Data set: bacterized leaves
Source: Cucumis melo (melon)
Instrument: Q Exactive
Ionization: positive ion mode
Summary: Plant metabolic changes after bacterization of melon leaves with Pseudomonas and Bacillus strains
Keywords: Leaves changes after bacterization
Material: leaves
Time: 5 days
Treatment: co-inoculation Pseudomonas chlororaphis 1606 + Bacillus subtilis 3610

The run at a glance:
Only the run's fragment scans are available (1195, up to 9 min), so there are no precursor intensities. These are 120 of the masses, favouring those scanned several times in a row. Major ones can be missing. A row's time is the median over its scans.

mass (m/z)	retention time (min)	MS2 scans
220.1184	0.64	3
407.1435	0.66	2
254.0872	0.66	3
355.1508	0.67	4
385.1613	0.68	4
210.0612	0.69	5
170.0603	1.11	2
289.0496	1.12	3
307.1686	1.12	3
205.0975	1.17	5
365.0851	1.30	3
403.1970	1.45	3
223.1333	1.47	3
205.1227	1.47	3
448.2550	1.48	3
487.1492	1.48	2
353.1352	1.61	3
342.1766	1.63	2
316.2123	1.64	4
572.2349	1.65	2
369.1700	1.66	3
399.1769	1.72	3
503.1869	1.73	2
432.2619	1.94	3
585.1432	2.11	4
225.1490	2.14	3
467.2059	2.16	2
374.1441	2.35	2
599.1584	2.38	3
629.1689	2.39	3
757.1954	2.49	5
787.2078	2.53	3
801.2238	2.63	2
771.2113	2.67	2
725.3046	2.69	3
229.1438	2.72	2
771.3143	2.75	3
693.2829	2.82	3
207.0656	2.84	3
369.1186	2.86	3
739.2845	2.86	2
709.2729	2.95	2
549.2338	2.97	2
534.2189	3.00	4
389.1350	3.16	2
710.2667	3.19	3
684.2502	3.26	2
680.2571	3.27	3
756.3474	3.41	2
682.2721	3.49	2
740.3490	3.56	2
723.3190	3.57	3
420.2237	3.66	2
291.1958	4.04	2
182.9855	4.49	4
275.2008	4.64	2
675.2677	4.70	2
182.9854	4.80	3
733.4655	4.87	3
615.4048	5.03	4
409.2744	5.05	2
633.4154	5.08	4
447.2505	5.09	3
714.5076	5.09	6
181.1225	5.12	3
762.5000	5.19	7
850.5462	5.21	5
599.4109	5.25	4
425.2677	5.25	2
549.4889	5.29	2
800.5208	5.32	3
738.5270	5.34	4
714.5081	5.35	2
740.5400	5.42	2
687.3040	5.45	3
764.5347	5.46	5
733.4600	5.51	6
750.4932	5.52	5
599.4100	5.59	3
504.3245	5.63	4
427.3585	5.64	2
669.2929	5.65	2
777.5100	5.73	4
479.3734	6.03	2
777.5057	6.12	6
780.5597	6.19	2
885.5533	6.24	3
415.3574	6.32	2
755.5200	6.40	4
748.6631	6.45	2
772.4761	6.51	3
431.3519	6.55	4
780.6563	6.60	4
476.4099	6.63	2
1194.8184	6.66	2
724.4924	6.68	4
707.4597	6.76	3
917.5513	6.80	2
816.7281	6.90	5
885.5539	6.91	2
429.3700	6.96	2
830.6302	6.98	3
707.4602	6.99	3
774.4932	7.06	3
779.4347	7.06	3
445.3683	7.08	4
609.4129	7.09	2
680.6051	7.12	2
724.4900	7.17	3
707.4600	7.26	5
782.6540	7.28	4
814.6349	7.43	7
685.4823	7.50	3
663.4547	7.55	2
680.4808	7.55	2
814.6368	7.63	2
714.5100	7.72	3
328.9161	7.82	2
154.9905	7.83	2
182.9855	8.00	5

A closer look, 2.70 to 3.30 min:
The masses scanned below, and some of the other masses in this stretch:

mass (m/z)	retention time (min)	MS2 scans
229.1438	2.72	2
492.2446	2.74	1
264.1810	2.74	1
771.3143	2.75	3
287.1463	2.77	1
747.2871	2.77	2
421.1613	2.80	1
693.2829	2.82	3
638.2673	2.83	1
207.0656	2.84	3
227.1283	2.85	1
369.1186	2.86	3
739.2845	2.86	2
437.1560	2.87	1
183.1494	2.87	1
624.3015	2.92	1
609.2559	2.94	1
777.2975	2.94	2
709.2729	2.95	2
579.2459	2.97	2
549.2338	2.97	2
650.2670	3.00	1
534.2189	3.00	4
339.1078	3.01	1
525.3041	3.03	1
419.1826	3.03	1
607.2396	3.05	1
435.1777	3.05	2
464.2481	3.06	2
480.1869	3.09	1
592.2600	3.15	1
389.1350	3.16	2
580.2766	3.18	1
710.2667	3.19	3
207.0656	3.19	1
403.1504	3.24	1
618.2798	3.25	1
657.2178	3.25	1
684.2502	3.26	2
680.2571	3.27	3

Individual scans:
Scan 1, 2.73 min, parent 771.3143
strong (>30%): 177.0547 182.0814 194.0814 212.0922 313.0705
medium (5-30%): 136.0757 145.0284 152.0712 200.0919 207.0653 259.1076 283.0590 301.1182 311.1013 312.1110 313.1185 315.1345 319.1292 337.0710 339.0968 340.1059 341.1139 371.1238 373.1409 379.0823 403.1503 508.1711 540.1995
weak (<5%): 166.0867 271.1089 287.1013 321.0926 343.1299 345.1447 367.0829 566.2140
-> Small ions: 152.0712 C8H10NO2+, 136.0757 C8H10NO+. Often a marker: 136.0757 (tyrosine immonium); isomers are possible. Formula: undetermined. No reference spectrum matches.

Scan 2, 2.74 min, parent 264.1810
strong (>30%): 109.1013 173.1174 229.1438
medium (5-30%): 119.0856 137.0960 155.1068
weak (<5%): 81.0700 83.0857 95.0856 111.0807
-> Tentatively the lipid MG 9:1;O (C12H22O5, [M+NH4]+).
Peak formulas, by exact mass:
95.0856 C7H11+
109.1013 C8H13+
119.0856 C9H11+
137.0960 C9H13O+
155.1068 C9H15O2+
173.1174 C9H17O3+ loss of C3H9NO2
229.1438 C12H21O4+ loss of H2O + NH3

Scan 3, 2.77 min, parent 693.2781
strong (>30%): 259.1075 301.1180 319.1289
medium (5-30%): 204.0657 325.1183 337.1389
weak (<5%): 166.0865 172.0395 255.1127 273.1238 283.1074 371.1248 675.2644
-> Likely formula C35H40N4O11 ([M+H]+, ion C35H41N4O11+).
Peak formulas, by exact mass:
204.0657 C11H10NO3+
255.1127 C15H15N2O2+
259.1075 C14H15N2O3+
273.1238 C15H17N2O3+
301.1180 C16H17N2O4+
319.1289 C16H19N2O5+
325.1183 C18H17N2O4+
337.1389 C16H21N2O6+
675.2644 C35H39N4O10+ loss of H2O

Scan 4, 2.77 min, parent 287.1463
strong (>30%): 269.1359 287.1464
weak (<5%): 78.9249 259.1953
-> Ion formula probably C12H24NaO6+. This scan alone may not settle the call.
Peak formulas, by exact mass:
269.1359 C12H22NaO5+ loss of H2O
287.1464 C12H24NaO6+ (precursor)

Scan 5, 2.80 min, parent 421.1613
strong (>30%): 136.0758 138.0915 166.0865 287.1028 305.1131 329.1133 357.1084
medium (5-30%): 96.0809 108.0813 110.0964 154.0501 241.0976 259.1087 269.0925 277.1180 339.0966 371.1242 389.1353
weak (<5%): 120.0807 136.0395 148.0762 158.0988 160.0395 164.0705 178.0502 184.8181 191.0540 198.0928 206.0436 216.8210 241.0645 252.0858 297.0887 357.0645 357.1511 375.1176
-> Likely formula C20H24N2O8 ([M+H]+, ion C20H25N2O8+).
Peak formulas, by exact mass:
96.0809 C6H10N+
108.0813 C7H10N+
110.0964 C7H12N+
136.0758 C8H10NO+
138.0915 C8H12NO+
154.0501 C7H8NO3+
164.0705 C9H10NO2+
166.0865 C9H12NO2+
241.0976 C14H13N2O2+
259.1087 C14H15N2O3+
269.0925 C15H13N2O3+
277.1180 C14H17N2O4+
287.1028 C15H15N2O4+
305.1131 C15H17N2O5+
329.1133 C17H17N2O5+ loss of C3H8O3
339.0966 C18H15N2O5+
357.1084 C18H17N2O6+
371.1242 C19H19N2O6+
389.1353 C19H21N2O7+ loss of CH4O

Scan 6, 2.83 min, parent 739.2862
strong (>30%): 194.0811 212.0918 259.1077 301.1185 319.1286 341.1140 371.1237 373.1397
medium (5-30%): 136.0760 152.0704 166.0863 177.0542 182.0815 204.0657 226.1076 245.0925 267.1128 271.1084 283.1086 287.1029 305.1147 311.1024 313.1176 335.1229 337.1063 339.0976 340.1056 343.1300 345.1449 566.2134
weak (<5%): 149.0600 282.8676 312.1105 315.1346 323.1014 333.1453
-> Small ions: 136.0760 C8H10NO+. Often a marker: 136.0760 (tyrosine immonium); isomers are possible. Tentative formulas, best first: C41H43N2O11+, score 0.12. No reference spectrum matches.

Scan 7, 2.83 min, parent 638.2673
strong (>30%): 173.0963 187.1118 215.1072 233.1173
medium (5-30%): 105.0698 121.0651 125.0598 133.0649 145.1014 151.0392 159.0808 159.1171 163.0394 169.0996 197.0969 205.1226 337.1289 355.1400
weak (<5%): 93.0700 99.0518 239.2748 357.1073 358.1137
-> Ion C27H44NO16+; neutral C27H40O16, RDBE 8; structure open.
Peak formulas, by exact mass:
105.0698 C8H9+
121.0651 C8H9O+
125.0598 C7H9O2+
133.0649 C9H9O+
145.1014 C11H13+
151.0392 C8H7O3+
159.0808 C11H11O+
159.1171 C12H15+
163.0394 C9H7O3+
173.0963 C12H13O+
187.1118 C13H15O+
197.0969 C14H13O+
205.1226 C13H17O2+
215.1072 C14H15O2+
233.1173 C14H17O3+
337.1289 C17H21O7+
355.1400 C17H23O8+
358.1137 C15H20NO9+

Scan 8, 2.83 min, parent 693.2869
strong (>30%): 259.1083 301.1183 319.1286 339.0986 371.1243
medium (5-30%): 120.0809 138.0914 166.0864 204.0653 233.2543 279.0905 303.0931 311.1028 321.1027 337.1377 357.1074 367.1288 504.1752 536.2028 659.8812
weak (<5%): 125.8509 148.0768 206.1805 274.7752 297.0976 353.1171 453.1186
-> Small ions: 138.0914 C8H12NO+, 120.0809 C8H10N+. Tentative formulas, best first: C33H45N2O14+, score 0.19. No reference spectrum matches.

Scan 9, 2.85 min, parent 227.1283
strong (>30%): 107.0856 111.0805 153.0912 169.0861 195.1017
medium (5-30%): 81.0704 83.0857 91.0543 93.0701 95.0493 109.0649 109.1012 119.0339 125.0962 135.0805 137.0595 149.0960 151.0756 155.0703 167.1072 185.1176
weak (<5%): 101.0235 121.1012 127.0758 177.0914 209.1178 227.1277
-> Ion formula C12H19O4+; adduct and structure open. Likely class: Keto acids and derivatives.
Peak formulas, by exact mass:
81.0704 C6H9+
83.0857 C6H11+
91.0543 C7H7+
93.0701 C7H9+
95.0493 C6H7O+
107.0856 C8H11+
109.0649 C7H9O+
109.1012 C8H13+
111.0805 C7H11O+
119.0339 C4H7O4+
125.0962 C8H13O+
135.0805 C9H11O+ loss of C3H8O3
137.0595 C8H9O2+ loss of C4H10O2
149.0960 C10H13O+ loss of C2H6O3
151.0756 C9H11O2+ loss of C3H8O2
153.0912 C9H13O2+ loss of C3H6O2
155.0703 C8H11O3+ loss of C4H8O
167.1072 C10H15O2+ loss of C2H4O2
169.0861 C9H13O3+ loss of C3H6O
185.1176 C10H17O3+ loss of C2H2O
195.1017 C11H15O3+ loss of CH4O
227.1277 C12H19O4+ (precursor)

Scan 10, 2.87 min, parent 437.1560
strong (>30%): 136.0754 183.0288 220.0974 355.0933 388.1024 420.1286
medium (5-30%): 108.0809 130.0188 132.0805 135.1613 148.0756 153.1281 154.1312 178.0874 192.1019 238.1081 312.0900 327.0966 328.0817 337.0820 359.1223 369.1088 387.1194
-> Ion formula probably C20H25N2O9+.
Peak formulas, by exact mass:
108.0809 C7H10N+
132.0805 C9H10N+
136.0754 C8H10NO+
148.0756 C9H10NO+
153.1281 C10H17O+
178.0874 C10H12NO2+
183.0288 C8H7O5+
192.1019 C11H14NO2+
220.0974 C12H14NO3+
238.1081 C12H16NO4+
327.0966 C17H15N2O5+
328.0817 C17H14NO6+
337.0820 C18H13N2O5+
355.0933 C18H15N2O6+
369.1088 C19H17N2O6+
387.1194 C19H19N2O7+
388.1024 C19H18NO8+
420.1286 C20H22NO9+ loss of NH3

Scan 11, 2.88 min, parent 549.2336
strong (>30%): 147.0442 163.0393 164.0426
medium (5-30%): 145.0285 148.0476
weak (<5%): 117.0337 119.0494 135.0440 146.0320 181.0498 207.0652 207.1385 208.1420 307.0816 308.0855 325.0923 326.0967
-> Likely formula C28H36O11 ([M+H]+, ion C28H37O11+).
Peak formulas, by exact mass:
135.0440 C8H7O2+
145.0285 C9H5O2+
147.0442 C9H7O2+
163.0393 C9H7O3+
207.0652 C11H11O4+
Candidates for C28H36O11 [M+H]+, with the chance of each:
CC1=CC(=O)CC(C)(C)C1(O)C=CC(C)OC1OC(COC(=O)C=Cc2ccc(O)c(O)c2)C(O)C(O)C1O 0.30
CC(=O)C=CC1=C(C)C(O)C(OC2OC(COC(=O)C=Cc3ccc(O)c(O)c3)C(O)C(O)C2O)CC1(C)C 0.27
not listed 0.43

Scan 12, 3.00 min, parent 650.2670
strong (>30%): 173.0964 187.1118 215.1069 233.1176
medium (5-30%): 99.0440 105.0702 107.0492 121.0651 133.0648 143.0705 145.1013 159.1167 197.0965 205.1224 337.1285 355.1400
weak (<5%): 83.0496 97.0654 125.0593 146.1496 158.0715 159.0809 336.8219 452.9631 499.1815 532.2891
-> Formula only (level 4): C28H40O16, [M+NH4]+.
Peak formulas, by exact mass:
99.0440 C5H7O2+
105.0702 C8H9+
107.0492 C7H7O+
121.0651 C8H9O+
133.0648 C9H9O+
143.0705 C7H11O3+
145.1013 C11H13+
159.0809 C11H11O+
159.1167 C12H15+
173.0964 C12H13O+
187.1118 C13H15O+
197.0965 C14H13O+
205.1224 C13H17O2+
215.1069 C14H15O2+
233.1176 C14H17O3+
337.1285 C17H21O7+
355.1400 C17H23O8+
499.1815 C23H31O12+

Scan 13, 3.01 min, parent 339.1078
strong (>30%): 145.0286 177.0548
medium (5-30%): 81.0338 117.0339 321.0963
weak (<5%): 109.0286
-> Tentatively HY-N2723, COc1cc(C=CC(=O)OCC2OC(O)C(O)C(O)C2O)ccc1O or a related isomer (C16H20O9, [M+H-H2O]+). Likely class: Cinnamic acids and derivatives.
Peak formulas, by exact mass:
81.0338 C5H5O+
109.0286 C6H5O2+
117.0339 C8H5O+
145.0286 C9H5O2+
177.0548 C10H9O3+
321.0963 C16H17O7+ loss of H2O
Candidates for C16H20O9 [M+H-H2O]+, with the chance of each:
HY-N2723, COc1cc(C=CC(=O)OCC2OC(O)C(O)C(O)C2O)ccc1O 0.12
Feruloyl Hexoside, COc1cc(C=CC(=O)OC2OC(CO)C(O)C(O)C2O)ccc1O 0.12
not listed 0.76

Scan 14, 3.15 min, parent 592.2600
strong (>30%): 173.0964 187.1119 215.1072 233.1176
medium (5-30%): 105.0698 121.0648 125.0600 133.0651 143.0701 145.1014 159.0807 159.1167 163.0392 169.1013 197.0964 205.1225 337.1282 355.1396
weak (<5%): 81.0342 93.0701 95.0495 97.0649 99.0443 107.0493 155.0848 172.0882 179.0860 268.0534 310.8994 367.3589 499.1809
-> Ion formula C26H42NO14+; adduct and structure open.
Peak formulas, by exact mass:
97.0649 C6H9O+
105.0698 C8H9+
121.0648 C8H9O+
125.0600 C7H9O2+
133.0651 C9H9O+
143.0701 C7H11O3+
145.1014 C11H13+
159.0807 C11H11O+
159.1167 C12H15+
163.0392 C9H7O3+
169.1013 C13H13+
173.0964 C12H13O+
187.1119 C13H15O+
197.0964 C14H13O+
205.1225 C13H17O2+
215.1072 C14H15O2+
233.1176 C14H17O3+
337.1282 C17H21O7+
355.1396 C17H23O8+

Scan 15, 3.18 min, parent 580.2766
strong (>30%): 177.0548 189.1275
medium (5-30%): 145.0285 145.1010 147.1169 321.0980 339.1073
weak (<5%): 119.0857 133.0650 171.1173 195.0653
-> Likely formula C29H38O11 ([M+NH4]+, ion C29H42NO11+). Likely class: Prenol lipids.
Peak formulas, by exact mass:
145.0285 C9H5O2+
145.1010 C11H13+
147.1169 C11H15+
177.0548 C10H9O3+
189.1275 C13H17O+
321.0980 C16H17O7+
339.1073 C16H19O8+

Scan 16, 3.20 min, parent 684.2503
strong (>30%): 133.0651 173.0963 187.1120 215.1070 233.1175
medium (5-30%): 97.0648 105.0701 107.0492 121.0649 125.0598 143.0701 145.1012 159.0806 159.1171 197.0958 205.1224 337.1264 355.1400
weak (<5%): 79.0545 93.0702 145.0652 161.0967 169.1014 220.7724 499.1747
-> Ion formula probably C31H42NO16+.
Peak formulas, by exact mass:
97.0648 C6H9O+
105.0701 C8H9+
107.0492 C7H7O+
121.0649 C8H9O+
125.0598 C7H9O2+
133.0651 C9H9O+
143.0701 C7H11O3+
145.1012 C11H13+
159.0806 C11H11O+
159.1171 C12H15+
173.0963 C12H13O+
187.1120 C13H15O+
197.0958 C14H13O+
205.1224 C13H17O2+
215.1070 C14H15O2+
233.1175 C14H17O3+
355.1400 C17H23O8+

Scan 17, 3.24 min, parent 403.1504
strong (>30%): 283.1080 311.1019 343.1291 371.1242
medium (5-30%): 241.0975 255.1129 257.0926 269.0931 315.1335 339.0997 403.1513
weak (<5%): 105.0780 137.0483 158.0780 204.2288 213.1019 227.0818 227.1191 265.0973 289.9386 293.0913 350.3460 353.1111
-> Likely formula C20H22N2O7 ([M+H]+, ion C20H23N2O7+).
Peak formulas, by exact mass:
213.1019 C13H13N2O+
241.0975 C14H13N2O2+
255.1129 C15H15N2O2+
257.0926 C14H13N2O3+
269.0931 C15H13N2O3+
283.1080 C16H15N2O3+
311.1019 C17H15N2O4+ loss of C3H8O3
315.1335 C17H19N2O4+ loss of C3H4O3
343.1291 C18H19N2O5+ loss of C2H4O2
371.1242 C19H19N2O6+ loss of CH4O
403.1513 C20H23N2O7+ (precursor)

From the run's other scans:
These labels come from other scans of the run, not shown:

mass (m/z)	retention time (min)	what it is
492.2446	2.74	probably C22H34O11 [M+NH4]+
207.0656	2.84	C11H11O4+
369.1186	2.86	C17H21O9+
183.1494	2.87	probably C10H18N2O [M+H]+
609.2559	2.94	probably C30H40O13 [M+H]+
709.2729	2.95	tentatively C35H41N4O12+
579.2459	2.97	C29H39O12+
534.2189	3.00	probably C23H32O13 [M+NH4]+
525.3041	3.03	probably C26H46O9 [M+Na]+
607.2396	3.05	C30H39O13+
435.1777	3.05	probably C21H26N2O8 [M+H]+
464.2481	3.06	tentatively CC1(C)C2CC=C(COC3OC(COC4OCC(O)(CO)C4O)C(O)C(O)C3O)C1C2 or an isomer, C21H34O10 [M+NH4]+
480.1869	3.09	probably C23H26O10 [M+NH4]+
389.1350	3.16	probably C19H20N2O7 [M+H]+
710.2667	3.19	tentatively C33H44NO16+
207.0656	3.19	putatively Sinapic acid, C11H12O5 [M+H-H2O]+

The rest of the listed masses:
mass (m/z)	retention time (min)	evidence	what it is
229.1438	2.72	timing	probably [M+H-H2O]+ of the molecule that gives 264.1810 (tentatively MG 9:1;O)
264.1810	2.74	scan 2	tentatively MG 9:1;O, C12H22O5 [M+NH4]+
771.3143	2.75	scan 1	not assigned
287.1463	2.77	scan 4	tentatively C12H24NaO6+
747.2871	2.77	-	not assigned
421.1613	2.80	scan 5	probably C20H24N2O8 [M+H]+
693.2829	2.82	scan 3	probably C35H40N4O11 [M+H]+
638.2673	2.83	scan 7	C27H44NO16+
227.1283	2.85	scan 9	C12H19O4+
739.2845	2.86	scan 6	not assigned
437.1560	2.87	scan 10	tentatively C20H25N2O9+
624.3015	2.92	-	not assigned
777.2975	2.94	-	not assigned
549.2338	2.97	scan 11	probably C28H36O11 [M+H]+
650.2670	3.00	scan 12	probably C28H40O16 [M+NH4]+
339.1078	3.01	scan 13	tentatively HY-N2723 or an isomer, C16H20O9 [M+H-H2O]+
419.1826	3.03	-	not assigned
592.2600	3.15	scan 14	C26H42NO14+
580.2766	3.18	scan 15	probably C29H38O11 [M+NH4]+
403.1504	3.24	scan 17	probably C20H22N2O7 [M+H]+
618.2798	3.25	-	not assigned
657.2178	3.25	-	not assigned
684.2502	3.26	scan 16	tentatively C31H42NO16+
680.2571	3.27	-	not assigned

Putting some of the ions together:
- At 2.74 min, 2 masses probably come from one molecule, tentatively MG 9:1;O (C12H22O5): 264.1810 [M+NH4]+ and 229.1438 [M+H-H2O]+.